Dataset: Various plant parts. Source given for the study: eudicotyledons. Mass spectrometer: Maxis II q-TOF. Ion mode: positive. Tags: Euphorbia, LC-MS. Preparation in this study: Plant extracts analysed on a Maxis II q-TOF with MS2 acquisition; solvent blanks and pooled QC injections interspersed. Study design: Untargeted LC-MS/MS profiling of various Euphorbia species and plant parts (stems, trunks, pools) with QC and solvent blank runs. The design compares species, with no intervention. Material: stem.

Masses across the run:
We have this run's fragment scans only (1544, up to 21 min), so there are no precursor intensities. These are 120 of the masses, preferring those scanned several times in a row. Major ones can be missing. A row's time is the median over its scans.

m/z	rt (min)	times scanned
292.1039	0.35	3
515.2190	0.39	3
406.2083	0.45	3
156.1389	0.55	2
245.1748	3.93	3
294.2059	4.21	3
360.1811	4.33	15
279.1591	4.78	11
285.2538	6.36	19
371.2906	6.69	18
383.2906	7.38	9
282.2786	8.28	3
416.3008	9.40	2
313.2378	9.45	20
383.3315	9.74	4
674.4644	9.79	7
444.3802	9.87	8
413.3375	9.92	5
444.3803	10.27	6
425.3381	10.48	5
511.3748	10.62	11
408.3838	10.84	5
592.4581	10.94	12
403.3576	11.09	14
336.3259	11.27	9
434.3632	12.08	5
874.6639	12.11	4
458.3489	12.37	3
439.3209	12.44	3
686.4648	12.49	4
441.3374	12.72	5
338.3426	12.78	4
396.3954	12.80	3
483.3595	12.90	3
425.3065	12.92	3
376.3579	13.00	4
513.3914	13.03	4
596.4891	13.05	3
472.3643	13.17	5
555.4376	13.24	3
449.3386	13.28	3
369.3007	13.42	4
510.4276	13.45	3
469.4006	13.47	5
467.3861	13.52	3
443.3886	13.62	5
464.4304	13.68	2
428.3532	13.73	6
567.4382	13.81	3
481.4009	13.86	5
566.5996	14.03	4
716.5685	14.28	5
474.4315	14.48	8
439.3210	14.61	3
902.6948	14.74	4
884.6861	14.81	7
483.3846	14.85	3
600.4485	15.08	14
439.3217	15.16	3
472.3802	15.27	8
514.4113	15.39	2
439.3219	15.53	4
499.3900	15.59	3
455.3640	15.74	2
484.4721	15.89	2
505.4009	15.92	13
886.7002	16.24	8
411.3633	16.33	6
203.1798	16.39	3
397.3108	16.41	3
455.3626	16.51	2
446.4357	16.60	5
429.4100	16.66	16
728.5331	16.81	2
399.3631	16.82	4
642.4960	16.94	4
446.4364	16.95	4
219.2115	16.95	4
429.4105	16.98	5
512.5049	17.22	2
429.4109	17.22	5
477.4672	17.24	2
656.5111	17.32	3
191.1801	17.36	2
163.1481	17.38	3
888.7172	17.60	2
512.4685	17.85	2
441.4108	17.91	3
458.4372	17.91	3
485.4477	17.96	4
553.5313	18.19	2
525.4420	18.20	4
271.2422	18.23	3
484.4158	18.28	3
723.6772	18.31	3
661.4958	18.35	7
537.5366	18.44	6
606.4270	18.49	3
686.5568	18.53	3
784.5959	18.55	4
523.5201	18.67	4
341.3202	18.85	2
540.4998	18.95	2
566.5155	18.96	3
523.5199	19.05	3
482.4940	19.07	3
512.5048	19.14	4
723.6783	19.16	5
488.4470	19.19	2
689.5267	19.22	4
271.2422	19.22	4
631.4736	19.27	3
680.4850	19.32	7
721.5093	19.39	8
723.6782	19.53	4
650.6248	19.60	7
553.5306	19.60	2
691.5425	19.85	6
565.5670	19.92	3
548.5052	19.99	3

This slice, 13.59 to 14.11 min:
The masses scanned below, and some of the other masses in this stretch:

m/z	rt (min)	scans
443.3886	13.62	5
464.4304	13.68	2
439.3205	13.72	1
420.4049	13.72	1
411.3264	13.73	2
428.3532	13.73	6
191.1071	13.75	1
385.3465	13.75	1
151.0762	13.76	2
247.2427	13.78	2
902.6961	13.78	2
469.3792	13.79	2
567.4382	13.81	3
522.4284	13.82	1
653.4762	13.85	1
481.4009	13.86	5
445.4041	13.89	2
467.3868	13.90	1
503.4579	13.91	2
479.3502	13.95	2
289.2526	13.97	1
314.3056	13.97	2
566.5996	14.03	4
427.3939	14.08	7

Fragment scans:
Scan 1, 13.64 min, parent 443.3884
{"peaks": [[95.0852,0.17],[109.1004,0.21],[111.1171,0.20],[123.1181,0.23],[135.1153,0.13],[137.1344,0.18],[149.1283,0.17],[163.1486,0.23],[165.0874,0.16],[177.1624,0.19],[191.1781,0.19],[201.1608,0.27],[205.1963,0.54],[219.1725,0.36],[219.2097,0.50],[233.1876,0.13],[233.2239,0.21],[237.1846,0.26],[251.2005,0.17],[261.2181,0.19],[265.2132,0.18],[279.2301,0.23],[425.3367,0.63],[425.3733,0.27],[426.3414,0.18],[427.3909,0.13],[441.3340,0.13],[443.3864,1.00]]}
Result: Likely formula C30H50O2 ([M+H]+, ion C30H51O2+).

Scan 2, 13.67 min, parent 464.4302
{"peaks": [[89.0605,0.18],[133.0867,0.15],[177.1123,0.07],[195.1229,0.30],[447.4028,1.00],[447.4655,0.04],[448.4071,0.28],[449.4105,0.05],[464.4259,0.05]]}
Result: [M+NH4]+ of C26H54O5; a weak lead is 2-[2-[2-(2-octadecoxyethoxy)ethoxy]ethoxy]ethanol, CCCCCCCCCCCCCCCCCCOCCOCCOCCOCCO or something close to it. Estimated probability 0.56. Likely class: Organooxygen compounds.
Fragment ions:
  m/z 464.4259 C26H58NO5+ precursor
  m/z 447.4028 C26H55O5+
  m/z 195.1229 C8H19O5+

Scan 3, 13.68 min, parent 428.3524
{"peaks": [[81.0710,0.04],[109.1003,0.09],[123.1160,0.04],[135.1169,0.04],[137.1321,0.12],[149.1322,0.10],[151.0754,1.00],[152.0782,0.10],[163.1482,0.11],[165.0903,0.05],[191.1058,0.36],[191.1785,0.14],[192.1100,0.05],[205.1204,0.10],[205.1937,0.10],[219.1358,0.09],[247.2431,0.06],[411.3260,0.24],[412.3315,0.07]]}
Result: Likely gamma-Tocotrienol, CC(C)=CCCC(C)=CCCC(C)=CCCC1(C)CCc2cc(O)c(C)c(C)c2O1 or a close isomer (C28H42O2, [M+NH4]+). Estimated probability 0.78. Likely class: Prenol lipids.
Chance of each structure for C28H42O2 [M+NH4]+:
  gamma-Tocotrienol, CC(C)=CCCC(C)=CCCC(C)=CCCC1(C)CCc2cc(O)c(C)c(C)c2O1: 18%
  beta-Tocotrienol, CC(C)=CCCC(C)=CCCC(C)=CCCC1(C)CCc2c(C)c(O)cc(C)c2O1: 18%
  CC(C)=CCCC(C)=CCCC(C)=CCCC1(C)CCc2c(cc(C)c(O)c2C)O1: 4%
  COc1ccc2c(c1C)CCC(C)(CCC=C(C)CCC=C(C)CCC=C(C)C)O2: 3%
  other: 57%
Fragment ions:
  m/z 411.3260 C28H43O2+
  m/z 247.2431 C18H31+
  m/z 205.1937 C15H25+
  m/z 191.1785 C14H23+
  m/z 191.1058 C12H15O2+
  m/z 165.0903 C10H13O2+
  m/z 151.0754 C9H11O2+
  m/z 137.1321 C10H17+
  m/z 109.1003 C8H13+

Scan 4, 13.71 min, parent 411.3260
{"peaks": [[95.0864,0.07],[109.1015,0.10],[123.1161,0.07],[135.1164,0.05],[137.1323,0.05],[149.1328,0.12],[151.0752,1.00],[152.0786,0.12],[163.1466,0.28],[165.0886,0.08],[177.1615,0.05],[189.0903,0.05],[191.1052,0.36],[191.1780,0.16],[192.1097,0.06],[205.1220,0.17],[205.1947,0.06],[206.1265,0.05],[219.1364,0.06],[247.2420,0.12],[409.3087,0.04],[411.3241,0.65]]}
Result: Comes out with scan 3, and together they fit one molecule, C28H42O2, as [M+NH4]+ there and [M+H]+ here. So this ion is probably C28H43O2+.
Fragment ions:
  m/z 411.3241 C28H43O2+ precursor
  m/z 247.2420 C18H31+
  m/z 219.1364 C14H19O2+
  m/z 205.1947 C15H25+
  m/z 205.1220 C13H17O2+
  m/z 191.1780 C14H23+
  m/z 191.1052 C12H15O2+
  m/z 189.0903 C12H13O2+
  m/z 151.0752 C9H11O2+
  m/z 137.1323 C10H17+
  m/z 109.1015 C8H13+
  m/z 95.0864 C7H11+

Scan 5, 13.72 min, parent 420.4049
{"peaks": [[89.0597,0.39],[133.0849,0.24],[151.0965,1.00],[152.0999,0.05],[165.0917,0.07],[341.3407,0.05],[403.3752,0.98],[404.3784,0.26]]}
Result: [M+NH4]+ of C24H50O4; a weak lead is 2-[2-(2-octadecoxyethoxy)ethoxy]ethanol, CCCCCCCCCCCCCCCCCCOCCOCCOCCO or something close to it. Estimated probability 0.50.
Fragment ions:
  m/z 403.3752 C24H51O4+
  m/z 341.3407 C22H45O2+
  m/z 151.0965 C6H15O4+

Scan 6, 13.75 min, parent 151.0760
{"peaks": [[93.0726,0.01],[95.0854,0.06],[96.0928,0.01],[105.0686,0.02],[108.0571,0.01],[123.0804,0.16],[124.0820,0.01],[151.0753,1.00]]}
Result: Likely formula C9H10O2 ([M+H]+, ion C9H11O2+). Estimated probability 0.71.
Chance of each structure for C9H10O2 [M+H]+:
  2-Ethyl-4-(2-furanyl)-2-propenal, CCC(C=O)=Cc1ccco1: 12%
  2-methyl-3-(3-methylfuran-2-yl)prop-2-enal, CC(C=O)=Cc1occc1C: 6%
  other: 82%
Fragment ions:
  m/z 151.0753 C9H11O2+ precursor
  m/z 123.0804 C8H11O+
  m/z 105.0686 C8H9+
  m/z 95.0854 C7H11+

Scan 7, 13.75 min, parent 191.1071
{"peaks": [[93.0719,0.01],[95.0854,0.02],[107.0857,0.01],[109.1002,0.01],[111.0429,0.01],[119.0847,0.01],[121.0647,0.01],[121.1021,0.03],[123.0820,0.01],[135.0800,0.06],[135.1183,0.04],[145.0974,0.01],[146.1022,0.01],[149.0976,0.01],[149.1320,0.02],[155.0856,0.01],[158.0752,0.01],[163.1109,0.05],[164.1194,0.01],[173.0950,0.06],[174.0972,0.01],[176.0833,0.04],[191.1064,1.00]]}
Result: Composition C12H15O2+; not identified further. Estimated probability 1.00.
Fragment ions:
  m/z 191.1064 C12H15O2+ precursor
  m/z 176.0833 C11H12O2+•
  m/z 173.0950 C12H13O+
  m/z 163.1109 C11H15O+
  m/z 155.0856 C12H11+
  m/z 135.0800 C9H11O+
  m/z 121.0647 C8H9O+
  m/z 119.0847 C9H11+
  m/z 111.0429 C6H7O2+
  m/z 109.1002 C8H13+
  m/z 107.0857 C8H11+
  m/z 95.0854 C7H11+

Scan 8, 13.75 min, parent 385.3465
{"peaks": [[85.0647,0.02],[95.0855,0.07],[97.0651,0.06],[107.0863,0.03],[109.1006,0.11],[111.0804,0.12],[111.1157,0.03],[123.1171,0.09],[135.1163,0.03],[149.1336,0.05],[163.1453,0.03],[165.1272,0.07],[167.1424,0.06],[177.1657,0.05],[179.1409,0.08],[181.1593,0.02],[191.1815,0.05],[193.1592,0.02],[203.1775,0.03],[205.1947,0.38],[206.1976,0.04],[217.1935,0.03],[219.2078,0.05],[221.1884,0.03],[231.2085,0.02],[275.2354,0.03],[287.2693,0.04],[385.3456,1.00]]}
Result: Likely formula C27H44O ([M+H]+, ion C27H45O+). Estimated probability 0.70.
Fragment ions:
  m/z 385.3456 C27H45O+ precursor
  m/z 275.2354 C19H31O+
  m/z 221.1884 C15H25O+
  m/z 217.1935 C16H25+
  m/z 205.1947 C15H25+
  m/z 193.1592 C13H21O+
  m/z 181.1593 C12H21O+
  m/z 167.1424 C11H19O+
  m/z 165.1272 C11H17O+
  m/z 111.1157 C8H15+
  m/z 111.0804 C7H11O+
  m/z 109.1006 C8H13+
  m/z 107.0863 C8H11+
  m/z 97.0651 C6H9O+
  m/z 95.0855 C7H11+
  m/z 85.0647 C5H9O+

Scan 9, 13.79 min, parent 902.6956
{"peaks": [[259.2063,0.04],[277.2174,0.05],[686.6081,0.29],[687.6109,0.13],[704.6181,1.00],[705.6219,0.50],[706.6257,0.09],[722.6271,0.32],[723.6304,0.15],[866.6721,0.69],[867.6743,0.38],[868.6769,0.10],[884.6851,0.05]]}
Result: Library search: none. No confident formula. Mass differences fit 2 H2O to 866.6721, C6H12O6 to 722.6271.

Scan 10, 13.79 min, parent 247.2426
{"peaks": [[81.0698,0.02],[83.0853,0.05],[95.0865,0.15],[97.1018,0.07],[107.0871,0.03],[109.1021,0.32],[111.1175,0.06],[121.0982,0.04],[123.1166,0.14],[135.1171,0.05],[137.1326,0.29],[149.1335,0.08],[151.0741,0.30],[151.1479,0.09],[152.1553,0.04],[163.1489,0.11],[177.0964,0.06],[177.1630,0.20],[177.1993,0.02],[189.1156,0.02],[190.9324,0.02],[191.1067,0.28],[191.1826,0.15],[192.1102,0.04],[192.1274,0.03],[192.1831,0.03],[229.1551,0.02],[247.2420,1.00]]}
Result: Tentative composition C18H31+. Estimated probability 0.78.
Fragment ions:
  m/z 247.2420 C18H31+ precursor
  m/z 177.1630 C13H21+
  m/z 151.1479 C11H19+
  m/z 137.1326 C10H17+
  m/z 111.1175 C8H15+
  m/z 109.1021 C8H13+
  m/z 97.1018 C7H13+
  m/z 95.0865 C7H11+
  m/z 83.0853 C6H11+
  m/z 81.0698 C6H9+

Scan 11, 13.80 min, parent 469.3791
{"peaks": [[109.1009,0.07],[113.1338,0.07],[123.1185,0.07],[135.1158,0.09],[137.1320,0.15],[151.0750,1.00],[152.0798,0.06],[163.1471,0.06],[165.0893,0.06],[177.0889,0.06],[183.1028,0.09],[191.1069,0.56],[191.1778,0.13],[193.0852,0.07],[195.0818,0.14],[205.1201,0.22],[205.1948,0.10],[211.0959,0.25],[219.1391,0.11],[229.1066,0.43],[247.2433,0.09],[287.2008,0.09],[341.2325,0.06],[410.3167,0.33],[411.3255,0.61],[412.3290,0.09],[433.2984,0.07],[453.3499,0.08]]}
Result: Composition C30H49N2O2+; not identified further. This ion alone may not settle the call. Estimated probability 0.95.
Fragment ions:
  m/z 453.3499 C29H45N2O2+
  m/z 411.3255 C28H43O2+
  m/z 410.3167 C28H42O2+•
  m/z 287.2008 C19H27O2+
  m/z 247.2433 C18H31+
  m/z 219.1391 C14H19O2+
  m/z 205.1948 C15H25+
  m/z 191.1069 C12H15O2+
  m/z 151.0750 C9H11O2+
  m/z 137.1320 C10H17+
  m/z 109.1009 C8H13+

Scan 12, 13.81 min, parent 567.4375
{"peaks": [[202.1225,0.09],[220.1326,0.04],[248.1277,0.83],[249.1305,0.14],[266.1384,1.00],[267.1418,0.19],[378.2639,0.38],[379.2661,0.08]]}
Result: Likely formula C32H55NO6 ([M+NH4]+, ion C32H59N2O6+). Estimated probability 0.75.
Fragment ions:
  m/z 378.2639 C22H36NO4+
  m/z 266.1384 C14H20NO4+
  m/z 248.1277 C14H18NO3+
  m/z 220.1326 C13H18NO2+
  m/z 202.1225 C13H16NO+

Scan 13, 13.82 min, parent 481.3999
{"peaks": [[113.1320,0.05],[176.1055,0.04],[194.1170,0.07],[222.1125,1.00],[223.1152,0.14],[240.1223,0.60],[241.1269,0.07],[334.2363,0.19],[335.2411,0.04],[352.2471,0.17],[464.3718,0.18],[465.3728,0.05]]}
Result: Likely formula C28H49NO4 ([M+NH4]+, ion C28H53N2O4+). Estimated probability 0.86. Likely class: Fatty Acyls.
Fragment ions:
  m/z 464.3718 C28H50NO4+
  m/z 352.2471 C20H34NO4+
  m/z 240.1223 C12H18NO4+
  m/z 222.1125 C12H16NO3+
  m/z 194.1170 C11H16NO2+
  m/z 113.1320 C8H17+

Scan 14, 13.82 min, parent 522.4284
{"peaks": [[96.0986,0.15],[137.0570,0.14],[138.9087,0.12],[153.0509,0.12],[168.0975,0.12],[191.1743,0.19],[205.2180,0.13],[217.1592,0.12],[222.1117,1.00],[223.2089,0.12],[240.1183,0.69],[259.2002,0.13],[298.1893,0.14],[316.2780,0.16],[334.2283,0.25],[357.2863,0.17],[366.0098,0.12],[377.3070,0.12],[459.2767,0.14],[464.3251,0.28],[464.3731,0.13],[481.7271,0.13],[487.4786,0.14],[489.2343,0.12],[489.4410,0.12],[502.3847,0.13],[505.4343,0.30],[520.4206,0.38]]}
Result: Composition C30H56N3O4+; not identified further. This ion alone may not settle the call.

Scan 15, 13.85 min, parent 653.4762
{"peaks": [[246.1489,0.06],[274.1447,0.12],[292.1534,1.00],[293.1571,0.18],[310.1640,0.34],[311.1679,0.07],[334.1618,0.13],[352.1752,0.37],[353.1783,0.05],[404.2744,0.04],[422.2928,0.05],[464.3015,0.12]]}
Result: Likely formula C36H61NO8 ([M+NH4]+, ion C36H65N2O8+). Estimated probability 0.72.
Fragment ions:
  m/z 464.3015 C26H42NO6+
  m/z 422.2928 C24H40NO5+
  m/z 352.1752 C18H26NO6+
  m/z 310.1640 C16H24NO5+
  m/z 292.1534 C16H22NO4+
  m/z 274.1447 C16H20NO3+
  m/z 246.1489 C15H20NO2+

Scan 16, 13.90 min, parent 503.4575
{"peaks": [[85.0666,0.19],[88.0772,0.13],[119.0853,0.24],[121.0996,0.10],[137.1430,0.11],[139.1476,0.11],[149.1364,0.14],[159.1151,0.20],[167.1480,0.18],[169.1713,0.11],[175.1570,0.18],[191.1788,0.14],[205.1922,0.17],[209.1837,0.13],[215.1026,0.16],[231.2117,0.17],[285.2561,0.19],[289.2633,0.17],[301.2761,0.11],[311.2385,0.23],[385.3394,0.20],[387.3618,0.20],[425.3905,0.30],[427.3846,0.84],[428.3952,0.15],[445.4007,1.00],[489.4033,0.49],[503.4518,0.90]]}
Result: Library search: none. No confident formula. Small ions: 139.1476 C10H19+, 119.0853 C9H11+.

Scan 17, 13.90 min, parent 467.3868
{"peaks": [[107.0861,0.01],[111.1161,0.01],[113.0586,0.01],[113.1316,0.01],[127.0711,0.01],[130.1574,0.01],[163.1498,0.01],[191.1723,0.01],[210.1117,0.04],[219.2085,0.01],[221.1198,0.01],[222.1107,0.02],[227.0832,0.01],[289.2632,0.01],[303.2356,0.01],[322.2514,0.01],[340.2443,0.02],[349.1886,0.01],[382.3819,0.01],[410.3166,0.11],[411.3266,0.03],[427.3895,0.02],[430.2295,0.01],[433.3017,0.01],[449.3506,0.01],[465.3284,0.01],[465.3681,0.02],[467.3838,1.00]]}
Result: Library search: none. No confident formula. Small ions: 113.1316 C8H17+, 111.1161 C8H15+, 107.0861 C8H11+.

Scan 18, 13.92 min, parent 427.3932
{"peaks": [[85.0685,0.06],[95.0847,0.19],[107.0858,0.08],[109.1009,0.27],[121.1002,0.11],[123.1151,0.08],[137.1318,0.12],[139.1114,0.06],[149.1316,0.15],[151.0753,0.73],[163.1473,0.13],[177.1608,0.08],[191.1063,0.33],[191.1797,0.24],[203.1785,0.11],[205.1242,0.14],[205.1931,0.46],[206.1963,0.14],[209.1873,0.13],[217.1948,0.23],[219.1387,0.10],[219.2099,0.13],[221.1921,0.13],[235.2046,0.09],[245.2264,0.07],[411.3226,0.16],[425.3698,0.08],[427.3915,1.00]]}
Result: Likely formula C30H50O ([M+H]+, ion C30H51O+).

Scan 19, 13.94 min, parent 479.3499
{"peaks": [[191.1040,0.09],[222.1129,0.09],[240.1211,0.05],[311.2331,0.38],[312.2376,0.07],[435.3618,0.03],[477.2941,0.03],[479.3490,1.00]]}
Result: Tentative composition C30H48NaO3+. Estimated probability 0.71.
Fragment ions:
  m/z 479.3490 C30H48NaO3+ precursor
  m/z 435.3618 C29H48NaO+
  m/z 311.2331 C20H32NaO+
  m/z 191.1040 C10H16NaO2+

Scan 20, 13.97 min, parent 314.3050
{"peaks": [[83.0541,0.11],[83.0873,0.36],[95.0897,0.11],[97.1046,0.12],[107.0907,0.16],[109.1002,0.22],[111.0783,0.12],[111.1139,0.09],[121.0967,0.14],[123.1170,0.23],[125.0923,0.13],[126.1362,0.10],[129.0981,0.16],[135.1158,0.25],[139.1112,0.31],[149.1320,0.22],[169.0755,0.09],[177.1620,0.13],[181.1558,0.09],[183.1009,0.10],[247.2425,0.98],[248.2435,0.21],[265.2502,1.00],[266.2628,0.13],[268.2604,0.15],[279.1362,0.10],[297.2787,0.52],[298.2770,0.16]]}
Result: Composition C19H40NO2+; not identified further.

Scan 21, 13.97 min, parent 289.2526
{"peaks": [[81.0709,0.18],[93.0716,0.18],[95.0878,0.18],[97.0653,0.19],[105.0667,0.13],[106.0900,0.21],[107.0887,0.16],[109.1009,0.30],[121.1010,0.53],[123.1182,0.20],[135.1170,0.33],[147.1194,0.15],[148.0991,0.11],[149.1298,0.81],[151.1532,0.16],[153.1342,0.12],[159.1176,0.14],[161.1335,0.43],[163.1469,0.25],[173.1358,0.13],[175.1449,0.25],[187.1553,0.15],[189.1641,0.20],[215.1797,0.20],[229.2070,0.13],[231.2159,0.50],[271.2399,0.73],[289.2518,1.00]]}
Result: Composition C20H33O+; not identified further.

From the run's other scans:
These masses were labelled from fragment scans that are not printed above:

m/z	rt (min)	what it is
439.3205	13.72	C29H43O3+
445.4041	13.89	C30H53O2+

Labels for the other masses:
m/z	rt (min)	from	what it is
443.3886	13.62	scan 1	probably C30H50O2 [M+H]+
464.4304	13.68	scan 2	tentatively 2-[2-[2-(2-octadecoxyethoxy)ethoxy]ethoxy]ethanol or an isomer, C26H54O5 [M+NH4]+, usually a lab contaminant
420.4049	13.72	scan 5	tentatively 2-[2-(2-octadecoxyethoxy)ethoxy]ethanol or an isomer, C24H50O4 [M+NH4]+, usually a lab contaminant
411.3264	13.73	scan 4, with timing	probably [M+H]+ of the molecule that gives 428.3532 (likely gamma-Tocotrienol or an isomer)
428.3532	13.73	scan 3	likely gamma-Tocotrienol or an isomer, C28H42O2 [M+NH4]+
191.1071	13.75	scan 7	C12H15O2+
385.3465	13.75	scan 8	probably C27H44O [M+H]+
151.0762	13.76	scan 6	probably C9H10O2 [M+H]+
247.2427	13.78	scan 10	tentatively C18H31+
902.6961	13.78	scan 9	unknown
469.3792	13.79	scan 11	probably C30H49N2O2+
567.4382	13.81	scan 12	probably C32H55NO6 [M+NH4]+
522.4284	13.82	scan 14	probably C30H56N3O4+
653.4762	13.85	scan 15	probably C36H61NO8 [M+NH4]+
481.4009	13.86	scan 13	probably C28H49NO4 [M+NH4]+
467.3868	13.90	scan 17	unknown
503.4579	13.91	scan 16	unknown
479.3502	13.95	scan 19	tentatively C30H48NaO3+
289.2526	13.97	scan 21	probably C20H33O+
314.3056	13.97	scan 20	probably C19H40NO2+
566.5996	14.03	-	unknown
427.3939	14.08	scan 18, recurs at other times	probably C30H50O [M+H]+ (perhaps background, or a peak's tail)

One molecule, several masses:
- At 13.73 min, 2 masses probably come from one molecule, likely gamma-Tocotrienol or an isomer (C28H42O2): 428.3532 [M+NH4]+ and 411.3264 [M+H]+.